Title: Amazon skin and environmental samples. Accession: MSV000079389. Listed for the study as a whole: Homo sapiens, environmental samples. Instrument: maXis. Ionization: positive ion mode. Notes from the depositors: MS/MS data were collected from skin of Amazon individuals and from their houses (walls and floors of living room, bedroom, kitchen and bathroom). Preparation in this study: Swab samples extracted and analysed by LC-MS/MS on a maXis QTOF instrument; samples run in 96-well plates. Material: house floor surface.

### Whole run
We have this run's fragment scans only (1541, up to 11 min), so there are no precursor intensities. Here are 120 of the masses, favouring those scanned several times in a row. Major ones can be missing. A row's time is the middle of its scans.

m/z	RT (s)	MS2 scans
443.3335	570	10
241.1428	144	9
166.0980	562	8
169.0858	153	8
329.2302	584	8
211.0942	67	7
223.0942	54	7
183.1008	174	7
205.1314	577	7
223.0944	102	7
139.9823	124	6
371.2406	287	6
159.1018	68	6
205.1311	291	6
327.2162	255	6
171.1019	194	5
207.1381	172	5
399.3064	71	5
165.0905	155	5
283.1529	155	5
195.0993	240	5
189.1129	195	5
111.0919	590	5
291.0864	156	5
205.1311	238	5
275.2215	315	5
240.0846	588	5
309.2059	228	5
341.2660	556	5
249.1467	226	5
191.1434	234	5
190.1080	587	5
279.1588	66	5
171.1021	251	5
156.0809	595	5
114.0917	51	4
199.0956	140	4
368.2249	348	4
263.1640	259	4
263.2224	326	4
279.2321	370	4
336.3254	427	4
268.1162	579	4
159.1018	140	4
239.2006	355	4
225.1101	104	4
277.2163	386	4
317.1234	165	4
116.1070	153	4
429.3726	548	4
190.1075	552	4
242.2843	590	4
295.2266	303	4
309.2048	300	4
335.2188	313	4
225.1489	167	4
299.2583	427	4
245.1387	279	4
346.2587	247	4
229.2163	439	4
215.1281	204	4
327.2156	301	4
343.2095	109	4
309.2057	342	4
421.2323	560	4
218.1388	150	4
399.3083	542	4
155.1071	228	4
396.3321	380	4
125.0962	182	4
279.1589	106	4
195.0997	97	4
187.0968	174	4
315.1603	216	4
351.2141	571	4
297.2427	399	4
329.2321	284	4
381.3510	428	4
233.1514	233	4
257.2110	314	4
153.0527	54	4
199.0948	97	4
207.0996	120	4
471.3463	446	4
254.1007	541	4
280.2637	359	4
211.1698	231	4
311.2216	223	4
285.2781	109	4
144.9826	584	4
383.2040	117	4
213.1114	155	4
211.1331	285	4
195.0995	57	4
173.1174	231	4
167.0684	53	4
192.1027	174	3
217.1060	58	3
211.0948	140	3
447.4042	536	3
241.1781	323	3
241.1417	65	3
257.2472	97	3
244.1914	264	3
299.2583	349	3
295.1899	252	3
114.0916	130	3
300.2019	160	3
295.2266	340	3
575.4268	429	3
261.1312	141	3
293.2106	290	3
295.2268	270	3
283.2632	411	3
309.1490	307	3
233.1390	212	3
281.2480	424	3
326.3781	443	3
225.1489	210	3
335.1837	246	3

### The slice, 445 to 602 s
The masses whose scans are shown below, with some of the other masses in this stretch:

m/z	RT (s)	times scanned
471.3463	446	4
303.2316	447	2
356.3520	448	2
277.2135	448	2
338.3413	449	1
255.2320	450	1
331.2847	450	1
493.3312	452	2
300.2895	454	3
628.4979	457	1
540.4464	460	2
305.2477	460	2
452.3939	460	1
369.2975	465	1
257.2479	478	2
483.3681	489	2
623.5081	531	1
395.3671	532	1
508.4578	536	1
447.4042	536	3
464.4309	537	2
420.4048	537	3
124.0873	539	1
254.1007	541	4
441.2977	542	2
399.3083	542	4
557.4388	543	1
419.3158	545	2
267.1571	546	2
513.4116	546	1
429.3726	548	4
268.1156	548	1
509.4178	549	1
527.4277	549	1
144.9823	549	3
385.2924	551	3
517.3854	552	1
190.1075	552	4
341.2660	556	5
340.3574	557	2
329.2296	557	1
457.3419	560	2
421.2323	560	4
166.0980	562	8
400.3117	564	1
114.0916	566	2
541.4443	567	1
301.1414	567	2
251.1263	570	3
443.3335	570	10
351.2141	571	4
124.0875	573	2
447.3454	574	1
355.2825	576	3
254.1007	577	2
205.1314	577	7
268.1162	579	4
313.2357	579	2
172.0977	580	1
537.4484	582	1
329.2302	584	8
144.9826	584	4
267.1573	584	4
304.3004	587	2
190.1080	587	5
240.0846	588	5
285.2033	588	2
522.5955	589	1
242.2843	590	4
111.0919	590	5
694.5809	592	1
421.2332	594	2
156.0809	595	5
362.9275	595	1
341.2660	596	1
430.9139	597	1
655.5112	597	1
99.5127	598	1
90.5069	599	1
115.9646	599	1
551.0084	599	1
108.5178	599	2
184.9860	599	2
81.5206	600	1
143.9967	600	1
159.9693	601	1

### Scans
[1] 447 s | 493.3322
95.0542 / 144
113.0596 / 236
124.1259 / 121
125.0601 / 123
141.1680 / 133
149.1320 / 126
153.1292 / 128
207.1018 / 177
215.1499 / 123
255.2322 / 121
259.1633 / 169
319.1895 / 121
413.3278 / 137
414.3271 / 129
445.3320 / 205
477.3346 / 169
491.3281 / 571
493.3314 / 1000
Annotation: Tentative composition C30H46NaO4+. Another ion of the same compound would help confirm this.

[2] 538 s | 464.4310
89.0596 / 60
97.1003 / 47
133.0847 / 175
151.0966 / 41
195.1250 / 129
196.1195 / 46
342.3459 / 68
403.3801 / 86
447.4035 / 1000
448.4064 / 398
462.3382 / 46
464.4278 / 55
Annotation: [M+NH4]+ of C26H54O5; a weak lead is 2-[2-[2-(2-octadecoxyethoxy)ethoxy]ethoxy]ethanol, CCCCCCCCCCCCCCCCCCOCCOCCOCCOCCO or something close to it.
Peak assignments:
  464.4278 precursor
  447.4035 C26H55O5+ loss of NH3
  403.3801 C24H51O4+ loss of C2H7NO
  151.0966 C6H15O4+
  97.1003 C7H13+

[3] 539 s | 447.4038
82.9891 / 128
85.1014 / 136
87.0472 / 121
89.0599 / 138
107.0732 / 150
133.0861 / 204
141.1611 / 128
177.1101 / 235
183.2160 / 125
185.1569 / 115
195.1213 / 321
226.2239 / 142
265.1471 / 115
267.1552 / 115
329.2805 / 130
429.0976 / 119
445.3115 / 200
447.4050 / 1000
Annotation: Comes out with scan 2, and the two masses fit one molecule, C26H54O5, as [M+NH4]+ there and [M+H]+ here. The ion is then C26H55O5+.

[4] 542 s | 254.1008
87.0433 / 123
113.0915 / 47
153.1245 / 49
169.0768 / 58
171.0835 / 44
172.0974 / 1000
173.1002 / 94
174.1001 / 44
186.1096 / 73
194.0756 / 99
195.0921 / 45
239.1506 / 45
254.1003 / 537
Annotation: Ion C10H17NNaO5+, likely [M+Na]+ of C10H17NO5; structure open. Class: Carboxylic acids and derivatives. A better scan would help confirm this.
Ranked candidates for C10H17NO5 [M+Na]+:
  28% 2-[acetyl(2-acetyloxyethyl)amino]ethyl acetate, CC(=O)OCCN(CCOC(C)=O)C(C)=O
  5% CC(=O)OC1CN2CCC(O)C2C(O)C1O
  4% (2-acetamido-3-acetyloxy-2-methylpropyl) acetate, CC(=O)NC(C)(COC(C)=O)COC(C)=O
  3% CC(=O)OC1CCN2CC(O)C(O)C(O)C12
  60% not listed
Peak assignments:
  254.1003 precursor
  172.0974 C8H14NO3+ loss of C2H3NaO2
  87.0433 C4H7O2+

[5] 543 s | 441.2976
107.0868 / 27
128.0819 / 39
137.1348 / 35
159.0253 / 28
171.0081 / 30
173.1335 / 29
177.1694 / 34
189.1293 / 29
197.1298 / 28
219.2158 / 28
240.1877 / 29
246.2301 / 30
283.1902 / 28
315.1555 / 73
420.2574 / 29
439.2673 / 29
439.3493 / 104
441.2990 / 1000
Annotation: Tentative composition C26H42NaO4+.

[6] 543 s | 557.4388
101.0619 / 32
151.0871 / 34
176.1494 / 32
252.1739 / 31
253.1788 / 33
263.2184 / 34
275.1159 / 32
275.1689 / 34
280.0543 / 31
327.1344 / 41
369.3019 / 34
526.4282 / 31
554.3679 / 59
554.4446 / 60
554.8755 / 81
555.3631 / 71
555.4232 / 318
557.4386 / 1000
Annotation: Unassigned.

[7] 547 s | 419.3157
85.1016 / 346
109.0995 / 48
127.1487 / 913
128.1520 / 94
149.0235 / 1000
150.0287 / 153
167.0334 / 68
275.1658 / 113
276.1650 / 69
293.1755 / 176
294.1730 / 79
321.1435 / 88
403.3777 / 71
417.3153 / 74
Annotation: [M+H]+ of C26H42O4; a weak lead is Diisononyl phthalate, CC(C)CCCCCCOC(=O)c1ccccc1C(=O)OCCCCCCC(C)C or something close to it.
Ranked candidates for C26H42O4 [M+H]+:
  42% Diisononyl phthalate, CC(C)CCCCCCOC(=O)c1ccccc1C(=O)OCCCCCCC(C)C
  6% Bis(3,5,5-trimethylhexyl) phthalate, CC(CCOC(=O)c1ccccc1C(=O)OCCC(C)CC(C)(C)C)CC(C)(C)C
  3% Di(2,6-dimethyl-4-heptyl) phthalate, CC(C)CC(CC(C)C)OC(=O)c1ccccc1C(=O)OC(CC(C)C)CC(C)C
  3% bis(4,6-dimethylheptyl) benzene-1,2-dicarboxylate, CC(C)CC(C)CCCOC(=O)c1ccccc1C(=O)OCCCC(C)CC(C)C
  46% not listed
Peak assignments:
  293.1755 C17H25O4+
  275.1658 C17H23O3+
  167.0334 C8H7O4+
  149.0235 C8H5O3+
  127.1487 C9H19+
  85.1016 C6H13+

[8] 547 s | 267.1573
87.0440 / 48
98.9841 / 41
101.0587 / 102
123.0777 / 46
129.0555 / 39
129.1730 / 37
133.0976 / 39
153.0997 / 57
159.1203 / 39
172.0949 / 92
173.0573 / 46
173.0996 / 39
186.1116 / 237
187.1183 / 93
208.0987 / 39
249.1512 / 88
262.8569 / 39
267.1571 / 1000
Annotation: Tentative composition C13H24NaO4+. This spectrum alone may not be enough to confirm it.

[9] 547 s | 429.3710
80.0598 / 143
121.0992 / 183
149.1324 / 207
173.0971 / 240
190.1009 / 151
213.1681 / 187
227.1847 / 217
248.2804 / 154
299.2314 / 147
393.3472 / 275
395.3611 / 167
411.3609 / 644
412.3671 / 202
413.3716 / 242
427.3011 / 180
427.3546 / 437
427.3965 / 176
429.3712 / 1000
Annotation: The ion is C29H49O2+. A better scan would help confirm this.

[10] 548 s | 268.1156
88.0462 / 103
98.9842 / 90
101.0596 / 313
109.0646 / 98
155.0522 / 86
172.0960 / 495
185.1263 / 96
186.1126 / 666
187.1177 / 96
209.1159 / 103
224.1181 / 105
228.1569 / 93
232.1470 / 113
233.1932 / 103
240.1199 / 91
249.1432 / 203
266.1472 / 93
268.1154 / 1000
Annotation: Tentative composition C11H19NNaO5+. A better scan would help confirm this.
Ranked candidates for C11H19NO5 [M+Na]+:
  8% CC(=O)OCCCN(CCOC(C)=O)C(C)=O (in silico)
  4% CC(=O)OCCN1CCC(O)C1COC(C)=O
  88% not listed
Peak assignments:
  268.1154 precursor
  240.1199 C10H19NNaO4+ loss of CO
  209.1159 C10H18NaO3+ loss of CHNO2
  186.1126 C9H16NO3+ loss of C2H3NaO2
  172.0960 C8H14NO3+ loss of C3H5NaO2
  109.0646 C7H9O+
  101.0596 C5H9O2+

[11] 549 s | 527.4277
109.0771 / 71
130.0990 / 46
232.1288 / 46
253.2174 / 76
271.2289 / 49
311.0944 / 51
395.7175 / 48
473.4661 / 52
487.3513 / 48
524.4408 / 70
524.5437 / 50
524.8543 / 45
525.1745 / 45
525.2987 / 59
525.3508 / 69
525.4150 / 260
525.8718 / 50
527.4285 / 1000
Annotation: Low-mass fragments fit 109.0771 C6H9N2+.

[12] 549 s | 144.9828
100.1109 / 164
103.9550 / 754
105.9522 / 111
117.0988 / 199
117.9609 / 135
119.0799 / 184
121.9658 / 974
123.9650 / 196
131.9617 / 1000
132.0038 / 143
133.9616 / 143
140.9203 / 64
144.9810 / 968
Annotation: Likely inorganic or metal-containing ion.

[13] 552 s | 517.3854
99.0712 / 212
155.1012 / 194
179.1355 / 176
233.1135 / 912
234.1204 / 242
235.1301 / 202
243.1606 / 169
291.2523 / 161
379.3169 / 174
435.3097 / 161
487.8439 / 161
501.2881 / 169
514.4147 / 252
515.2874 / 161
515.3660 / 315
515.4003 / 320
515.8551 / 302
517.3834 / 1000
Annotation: Not annotated.

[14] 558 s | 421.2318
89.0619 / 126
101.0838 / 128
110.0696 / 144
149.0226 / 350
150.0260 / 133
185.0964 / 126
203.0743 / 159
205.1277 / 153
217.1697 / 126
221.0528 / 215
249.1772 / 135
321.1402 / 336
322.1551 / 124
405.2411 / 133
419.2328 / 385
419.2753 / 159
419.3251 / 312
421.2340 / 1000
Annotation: Tentative composition C18H39NaO7P+. Much of the strong signal is not assigned to this ion.

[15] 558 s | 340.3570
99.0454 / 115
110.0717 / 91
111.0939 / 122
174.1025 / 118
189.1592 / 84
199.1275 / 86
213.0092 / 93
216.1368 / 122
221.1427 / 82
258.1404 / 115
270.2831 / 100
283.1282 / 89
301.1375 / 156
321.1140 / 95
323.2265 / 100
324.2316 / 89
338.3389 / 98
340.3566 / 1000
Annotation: Tentative composition C22H46NO+. A better scan would help confirm this.

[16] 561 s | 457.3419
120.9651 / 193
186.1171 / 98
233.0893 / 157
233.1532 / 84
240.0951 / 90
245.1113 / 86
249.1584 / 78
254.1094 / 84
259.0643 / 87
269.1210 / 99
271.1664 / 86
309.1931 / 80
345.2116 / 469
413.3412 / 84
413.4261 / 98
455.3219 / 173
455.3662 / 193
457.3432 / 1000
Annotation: Tentative composition C24H51NaO4P+.

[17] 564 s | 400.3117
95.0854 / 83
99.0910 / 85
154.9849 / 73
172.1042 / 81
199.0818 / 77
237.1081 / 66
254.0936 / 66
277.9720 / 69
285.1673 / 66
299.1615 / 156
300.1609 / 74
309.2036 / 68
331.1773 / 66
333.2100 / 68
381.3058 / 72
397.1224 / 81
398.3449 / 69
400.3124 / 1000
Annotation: Low-mass fragments fit 99.0910 C5H11N2+, 95.0854 C7H11+.

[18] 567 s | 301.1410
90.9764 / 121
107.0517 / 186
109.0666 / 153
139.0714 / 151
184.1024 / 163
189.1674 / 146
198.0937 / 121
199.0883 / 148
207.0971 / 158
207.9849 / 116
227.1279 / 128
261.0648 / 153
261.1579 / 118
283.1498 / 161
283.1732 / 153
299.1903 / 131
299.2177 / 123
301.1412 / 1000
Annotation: Tentative composition C16H22NaO4+. A better scan would help confirm this. Much of the strong signal is not assigned to this ion.

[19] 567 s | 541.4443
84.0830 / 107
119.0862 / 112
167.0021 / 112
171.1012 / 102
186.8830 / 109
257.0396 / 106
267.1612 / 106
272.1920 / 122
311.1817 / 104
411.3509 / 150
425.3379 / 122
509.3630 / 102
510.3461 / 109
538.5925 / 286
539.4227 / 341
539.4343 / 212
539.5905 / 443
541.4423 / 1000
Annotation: Low-mass fragments fit 119.0862 C9H11+.

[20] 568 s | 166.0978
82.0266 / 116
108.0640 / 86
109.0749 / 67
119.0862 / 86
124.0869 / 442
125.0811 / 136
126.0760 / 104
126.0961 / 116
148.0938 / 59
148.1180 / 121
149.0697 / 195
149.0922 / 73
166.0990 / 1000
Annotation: Ion C8H12N3O+, likely [M+H]+ of C8H11N3O; structure open.

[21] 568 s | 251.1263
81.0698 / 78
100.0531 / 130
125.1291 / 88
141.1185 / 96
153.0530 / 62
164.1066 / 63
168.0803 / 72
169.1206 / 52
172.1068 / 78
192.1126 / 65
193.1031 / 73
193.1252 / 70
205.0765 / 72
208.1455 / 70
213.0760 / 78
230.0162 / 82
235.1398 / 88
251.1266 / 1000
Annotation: Tentative composition C12H20NaO4+. A better scan would help confirm this.

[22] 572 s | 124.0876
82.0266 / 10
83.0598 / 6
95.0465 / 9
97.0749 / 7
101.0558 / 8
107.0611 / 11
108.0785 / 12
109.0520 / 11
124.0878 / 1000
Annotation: Tentative composition C6H10N3+.

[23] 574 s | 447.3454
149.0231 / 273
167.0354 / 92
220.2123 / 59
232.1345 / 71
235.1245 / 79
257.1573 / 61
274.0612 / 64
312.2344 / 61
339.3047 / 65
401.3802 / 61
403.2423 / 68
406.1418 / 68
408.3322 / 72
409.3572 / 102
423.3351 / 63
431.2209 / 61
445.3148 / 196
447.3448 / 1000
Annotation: Tentative composition C26H48NaO4+. Another ion of the same compound would help confirm this.

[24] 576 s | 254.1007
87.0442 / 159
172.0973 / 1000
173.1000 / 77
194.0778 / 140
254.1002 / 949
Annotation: Tentatively 2-[acetyl(2-acetyloxyethyl)amino]ethyl acetate, CC(=O)OCCN(CCOC(C)=O)C(C)=O (C10H17NO5, [M+Na]+).
Ranked candidates for C10H17NO5 [M+Na]+:
  63% 2-[acetyl(2-acetyloxyethyl)amino]ethyl acetate, CC(=O)OCCN(CCOC(C)=O)C(C)=O
  37% not listed
Peak assignments:
  254.1002 precursor
  194.0778 C8H13NNaO3+ loss of C2H4O2
  172.0973 C8H14NO3+ loss of C2H3NaO2
  87.0442 C4H7O2+

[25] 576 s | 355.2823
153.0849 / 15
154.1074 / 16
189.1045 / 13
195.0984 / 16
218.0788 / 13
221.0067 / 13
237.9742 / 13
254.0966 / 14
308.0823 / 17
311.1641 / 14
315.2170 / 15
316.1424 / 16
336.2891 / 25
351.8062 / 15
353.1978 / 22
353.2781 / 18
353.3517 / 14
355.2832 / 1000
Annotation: Tentative composition C19H40NaO4+. Another ion of the same compound would help confirm this.

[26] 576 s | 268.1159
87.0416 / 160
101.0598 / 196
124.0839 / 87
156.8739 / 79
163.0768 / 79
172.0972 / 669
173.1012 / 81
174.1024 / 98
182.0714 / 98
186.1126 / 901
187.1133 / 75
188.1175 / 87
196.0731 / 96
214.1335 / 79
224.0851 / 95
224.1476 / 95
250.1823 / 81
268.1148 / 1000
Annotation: Ion C11H19NNaO5+, likely [M+Na]+ of C11H19NO5; structure open. A better scan would help confirm this.
Ranked candidates for C11H19NO5 [M+Na]+:
  8% CC(=O)OCCCN(CCOC(C)=O)C(C)=O (in silico)
  5% CC(=O)OCCN1CCC(O)C1COC(C)=O
  87% not listed
Peak assignments:
  268.1148 precursor
  186.1126 C9H16NO3+ loss of C2H3NaO2
  172.0972 C8H14NO3+ loss of C3H5NaO2
  101.0598 C5H9O2+

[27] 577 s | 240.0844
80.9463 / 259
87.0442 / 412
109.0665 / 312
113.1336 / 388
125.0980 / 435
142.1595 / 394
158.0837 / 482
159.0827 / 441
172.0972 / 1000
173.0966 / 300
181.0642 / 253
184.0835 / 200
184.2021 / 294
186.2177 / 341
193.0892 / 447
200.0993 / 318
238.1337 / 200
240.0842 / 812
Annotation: Low-mass fragments fit 172.0972 C8H14NO3+, 87.0442 C4H7O2+.

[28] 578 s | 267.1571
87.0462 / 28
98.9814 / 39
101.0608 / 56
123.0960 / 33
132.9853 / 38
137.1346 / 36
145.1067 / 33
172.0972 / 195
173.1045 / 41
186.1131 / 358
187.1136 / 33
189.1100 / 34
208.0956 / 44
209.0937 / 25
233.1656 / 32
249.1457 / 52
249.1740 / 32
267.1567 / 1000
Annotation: Mass differences fit H2O to 249.1457. Low-mass fragments fit 101.0608 C5H9O2+. Ranked ion formulas (unconfirmed): C10H23N2O6+ 0.13.

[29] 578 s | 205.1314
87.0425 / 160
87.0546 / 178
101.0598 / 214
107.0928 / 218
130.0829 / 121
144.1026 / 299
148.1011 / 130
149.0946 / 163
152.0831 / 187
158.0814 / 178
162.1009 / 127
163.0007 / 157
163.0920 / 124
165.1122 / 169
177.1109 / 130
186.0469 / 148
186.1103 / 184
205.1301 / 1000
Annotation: Tentative composition C10H18N2NaO+. This spectrum alone may not be enough to confirm it.

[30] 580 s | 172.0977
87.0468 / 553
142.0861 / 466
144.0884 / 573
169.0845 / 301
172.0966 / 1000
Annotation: Tentative composition C8H14NO3+. A better scan would help confirm this.

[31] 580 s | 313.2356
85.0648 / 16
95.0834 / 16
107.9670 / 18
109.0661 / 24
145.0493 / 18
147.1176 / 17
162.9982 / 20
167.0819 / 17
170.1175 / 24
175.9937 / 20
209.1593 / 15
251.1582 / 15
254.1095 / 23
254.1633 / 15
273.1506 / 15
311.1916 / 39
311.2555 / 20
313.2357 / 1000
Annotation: Tentative composition C18H33O4+. This spectrum alone may not be enough to confirm it.

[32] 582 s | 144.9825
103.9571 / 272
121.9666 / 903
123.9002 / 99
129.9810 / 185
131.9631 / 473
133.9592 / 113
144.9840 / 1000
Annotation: Likely inorganic or metal-containing ion.

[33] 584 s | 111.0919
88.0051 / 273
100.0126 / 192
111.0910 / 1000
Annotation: The ion is C6H11N2+. A better scan would help confirm this.

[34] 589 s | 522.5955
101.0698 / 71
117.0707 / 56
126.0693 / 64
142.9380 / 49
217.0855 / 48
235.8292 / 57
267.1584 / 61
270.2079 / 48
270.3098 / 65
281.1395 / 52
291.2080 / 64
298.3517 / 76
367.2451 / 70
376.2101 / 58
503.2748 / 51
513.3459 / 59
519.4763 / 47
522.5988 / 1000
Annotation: Tentative composition C36H76N+. A better scan would help confirm this.

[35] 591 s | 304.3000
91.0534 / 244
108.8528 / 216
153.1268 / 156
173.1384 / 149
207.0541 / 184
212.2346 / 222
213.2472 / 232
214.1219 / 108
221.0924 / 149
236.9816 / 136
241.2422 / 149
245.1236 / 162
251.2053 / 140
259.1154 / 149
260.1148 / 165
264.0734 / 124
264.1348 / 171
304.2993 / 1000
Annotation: Tentative composition C21H38N+. Much of the strong signal is not assigned to this ion.

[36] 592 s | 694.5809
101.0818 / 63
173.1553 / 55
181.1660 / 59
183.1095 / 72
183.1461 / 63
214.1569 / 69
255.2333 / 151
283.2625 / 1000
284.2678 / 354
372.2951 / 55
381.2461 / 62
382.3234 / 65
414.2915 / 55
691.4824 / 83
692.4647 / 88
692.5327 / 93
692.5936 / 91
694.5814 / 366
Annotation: Low-mass fragments fit 101.0818 C3H9N4+.

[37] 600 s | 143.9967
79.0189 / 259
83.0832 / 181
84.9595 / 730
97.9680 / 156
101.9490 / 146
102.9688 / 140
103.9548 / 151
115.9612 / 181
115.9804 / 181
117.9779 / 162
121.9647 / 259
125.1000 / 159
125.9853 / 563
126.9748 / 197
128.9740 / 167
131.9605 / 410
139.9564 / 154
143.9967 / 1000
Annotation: Mass differences fit H2O to 125.9853, C3H6 to 101.9490. Low-mass fragments fit 79.0189 C5H3O+.

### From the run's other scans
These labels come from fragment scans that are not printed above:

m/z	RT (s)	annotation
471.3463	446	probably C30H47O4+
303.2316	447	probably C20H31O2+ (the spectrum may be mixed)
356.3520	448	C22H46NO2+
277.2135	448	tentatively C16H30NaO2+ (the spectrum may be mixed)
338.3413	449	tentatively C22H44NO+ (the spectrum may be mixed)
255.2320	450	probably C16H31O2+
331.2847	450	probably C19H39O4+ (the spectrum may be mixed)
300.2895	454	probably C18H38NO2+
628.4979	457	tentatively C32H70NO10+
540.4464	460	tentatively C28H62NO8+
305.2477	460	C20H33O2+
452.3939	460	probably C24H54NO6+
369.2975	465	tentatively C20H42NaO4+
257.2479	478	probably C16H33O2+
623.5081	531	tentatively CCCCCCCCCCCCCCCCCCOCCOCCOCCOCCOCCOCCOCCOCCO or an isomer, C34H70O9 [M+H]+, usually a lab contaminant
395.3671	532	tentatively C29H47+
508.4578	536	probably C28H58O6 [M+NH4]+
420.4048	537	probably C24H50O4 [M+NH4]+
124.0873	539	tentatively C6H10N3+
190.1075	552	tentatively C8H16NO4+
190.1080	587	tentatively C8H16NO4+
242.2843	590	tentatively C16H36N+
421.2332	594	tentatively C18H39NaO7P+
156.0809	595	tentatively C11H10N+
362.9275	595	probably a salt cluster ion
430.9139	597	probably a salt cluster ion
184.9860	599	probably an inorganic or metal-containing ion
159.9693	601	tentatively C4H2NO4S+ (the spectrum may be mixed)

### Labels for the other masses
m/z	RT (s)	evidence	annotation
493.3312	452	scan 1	tentatively C30H46NaO4+
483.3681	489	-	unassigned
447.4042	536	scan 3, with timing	probably [M+H]+ of the molecule that gives 464.4309 (C26H54O5), usually a lab contaminant
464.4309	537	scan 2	tentatively 2-[2-[2-(2-octadecoxyethoxy)ethoxy]ethoxy]ethanol or an isomer, C26H54O5 [M+NH4]+, usually a lab contaminant
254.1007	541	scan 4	probably C10H17NO5 [M+Na]+
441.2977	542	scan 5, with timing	probably [M+Na]+ of the molecule that gives 419.3158 (tentatively Diisononyl phthalate or an isomer), usually a lab contaminant
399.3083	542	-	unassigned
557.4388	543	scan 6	unassigned
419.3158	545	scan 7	tentatively Diisononyl phthalate or an isomer, C26H42O4 [M+H]+, usually a lab contaminant
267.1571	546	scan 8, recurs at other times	tentatively C13H24NaO4+ (perhaps background, or a peak's tail)
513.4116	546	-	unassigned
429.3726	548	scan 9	probably C29H49O2+
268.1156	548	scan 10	tentatively C11H19NNaO5+
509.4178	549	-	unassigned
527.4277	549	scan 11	unassigned
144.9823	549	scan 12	probably an inorganic or metal-containing ion
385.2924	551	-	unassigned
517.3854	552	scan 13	unassigned
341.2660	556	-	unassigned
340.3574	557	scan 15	tentatively C22H46NO+
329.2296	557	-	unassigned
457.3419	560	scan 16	tentatively C24H51NaO4P+
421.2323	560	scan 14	tentatively C18H39NaO7P+ (the spectrum may be mixed)
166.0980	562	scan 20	probably C8H11N3O [M+H]+
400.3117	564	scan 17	unassigned
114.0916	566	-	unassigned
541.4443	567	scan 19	unassigned
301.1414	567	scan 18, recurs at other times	tentatively C16H22NaO4+ (the spectrum may be mixed) (perhaps background, or a peak's tail)
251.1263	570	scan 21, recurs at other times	tentatively C12H20NaO4+ (perhaps background, or a peak's tail)
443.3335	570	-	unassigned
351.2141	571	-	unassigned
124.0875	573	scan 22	tentatively C6H10N3+
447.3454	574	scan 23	tentatively C26H48NaO4+
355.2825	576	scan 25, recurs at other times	tentatively C19H40NaO4+ (perhaps background, or a peak's tail)
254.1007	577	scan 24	tentatively 2-[acetyl(2-acetyloxyethyl)amino]ethyl acetate, C10H17NO5 [M+Na]+, usually a lab contaminant
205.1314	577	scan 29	tentatively C10H18N2NaO+
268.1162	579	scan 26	probably C11H19NO5 [M+Na]+
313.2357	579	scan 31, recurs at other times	tentatively C18H33O4+ (perhaps background, or a peak's tail)
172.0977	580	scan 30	tentatively C8H14NO3+
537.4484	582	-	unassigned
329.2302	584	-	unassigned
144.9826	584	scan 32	probably an inorganic or metal-containing ion
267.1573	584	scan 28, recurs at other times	unassigned (perhaps background, or a peak's tail)
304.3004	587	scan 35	tentatively C21H38N+ (the spectrum may be mixed)
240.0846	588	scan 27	unassigned
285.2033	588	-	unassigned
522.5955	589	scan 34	tentatively C36H76N+
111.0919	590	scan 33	probably C6H11N2+
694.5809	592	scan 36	unassigned
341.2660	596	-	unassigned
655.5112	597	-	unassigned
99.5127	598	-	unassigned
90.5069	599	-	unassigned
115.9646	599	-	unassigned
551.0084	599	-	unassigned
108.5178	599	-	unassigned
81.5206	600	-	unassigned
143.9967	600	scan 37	unassigned

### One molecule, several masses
- At 537 s, 2 masses probably come from one molecule, tentatively 2-[2-[2-(2-octadecoxyethoxy)ethoxy]ethoxy]ethanol or an isomer (C26H54O5), usually a lab contaminant: 464.4309 [M+NH4]+ and 447.4042 [M+H]+.
- At 545 s, 2 masses probably come from one molecule, tentatively Diisononyl phthalate or an isomer (C26H42O4), usually a lab contaminant: 419.3158 [M+H]+ and 441.2977 [M+Na]+.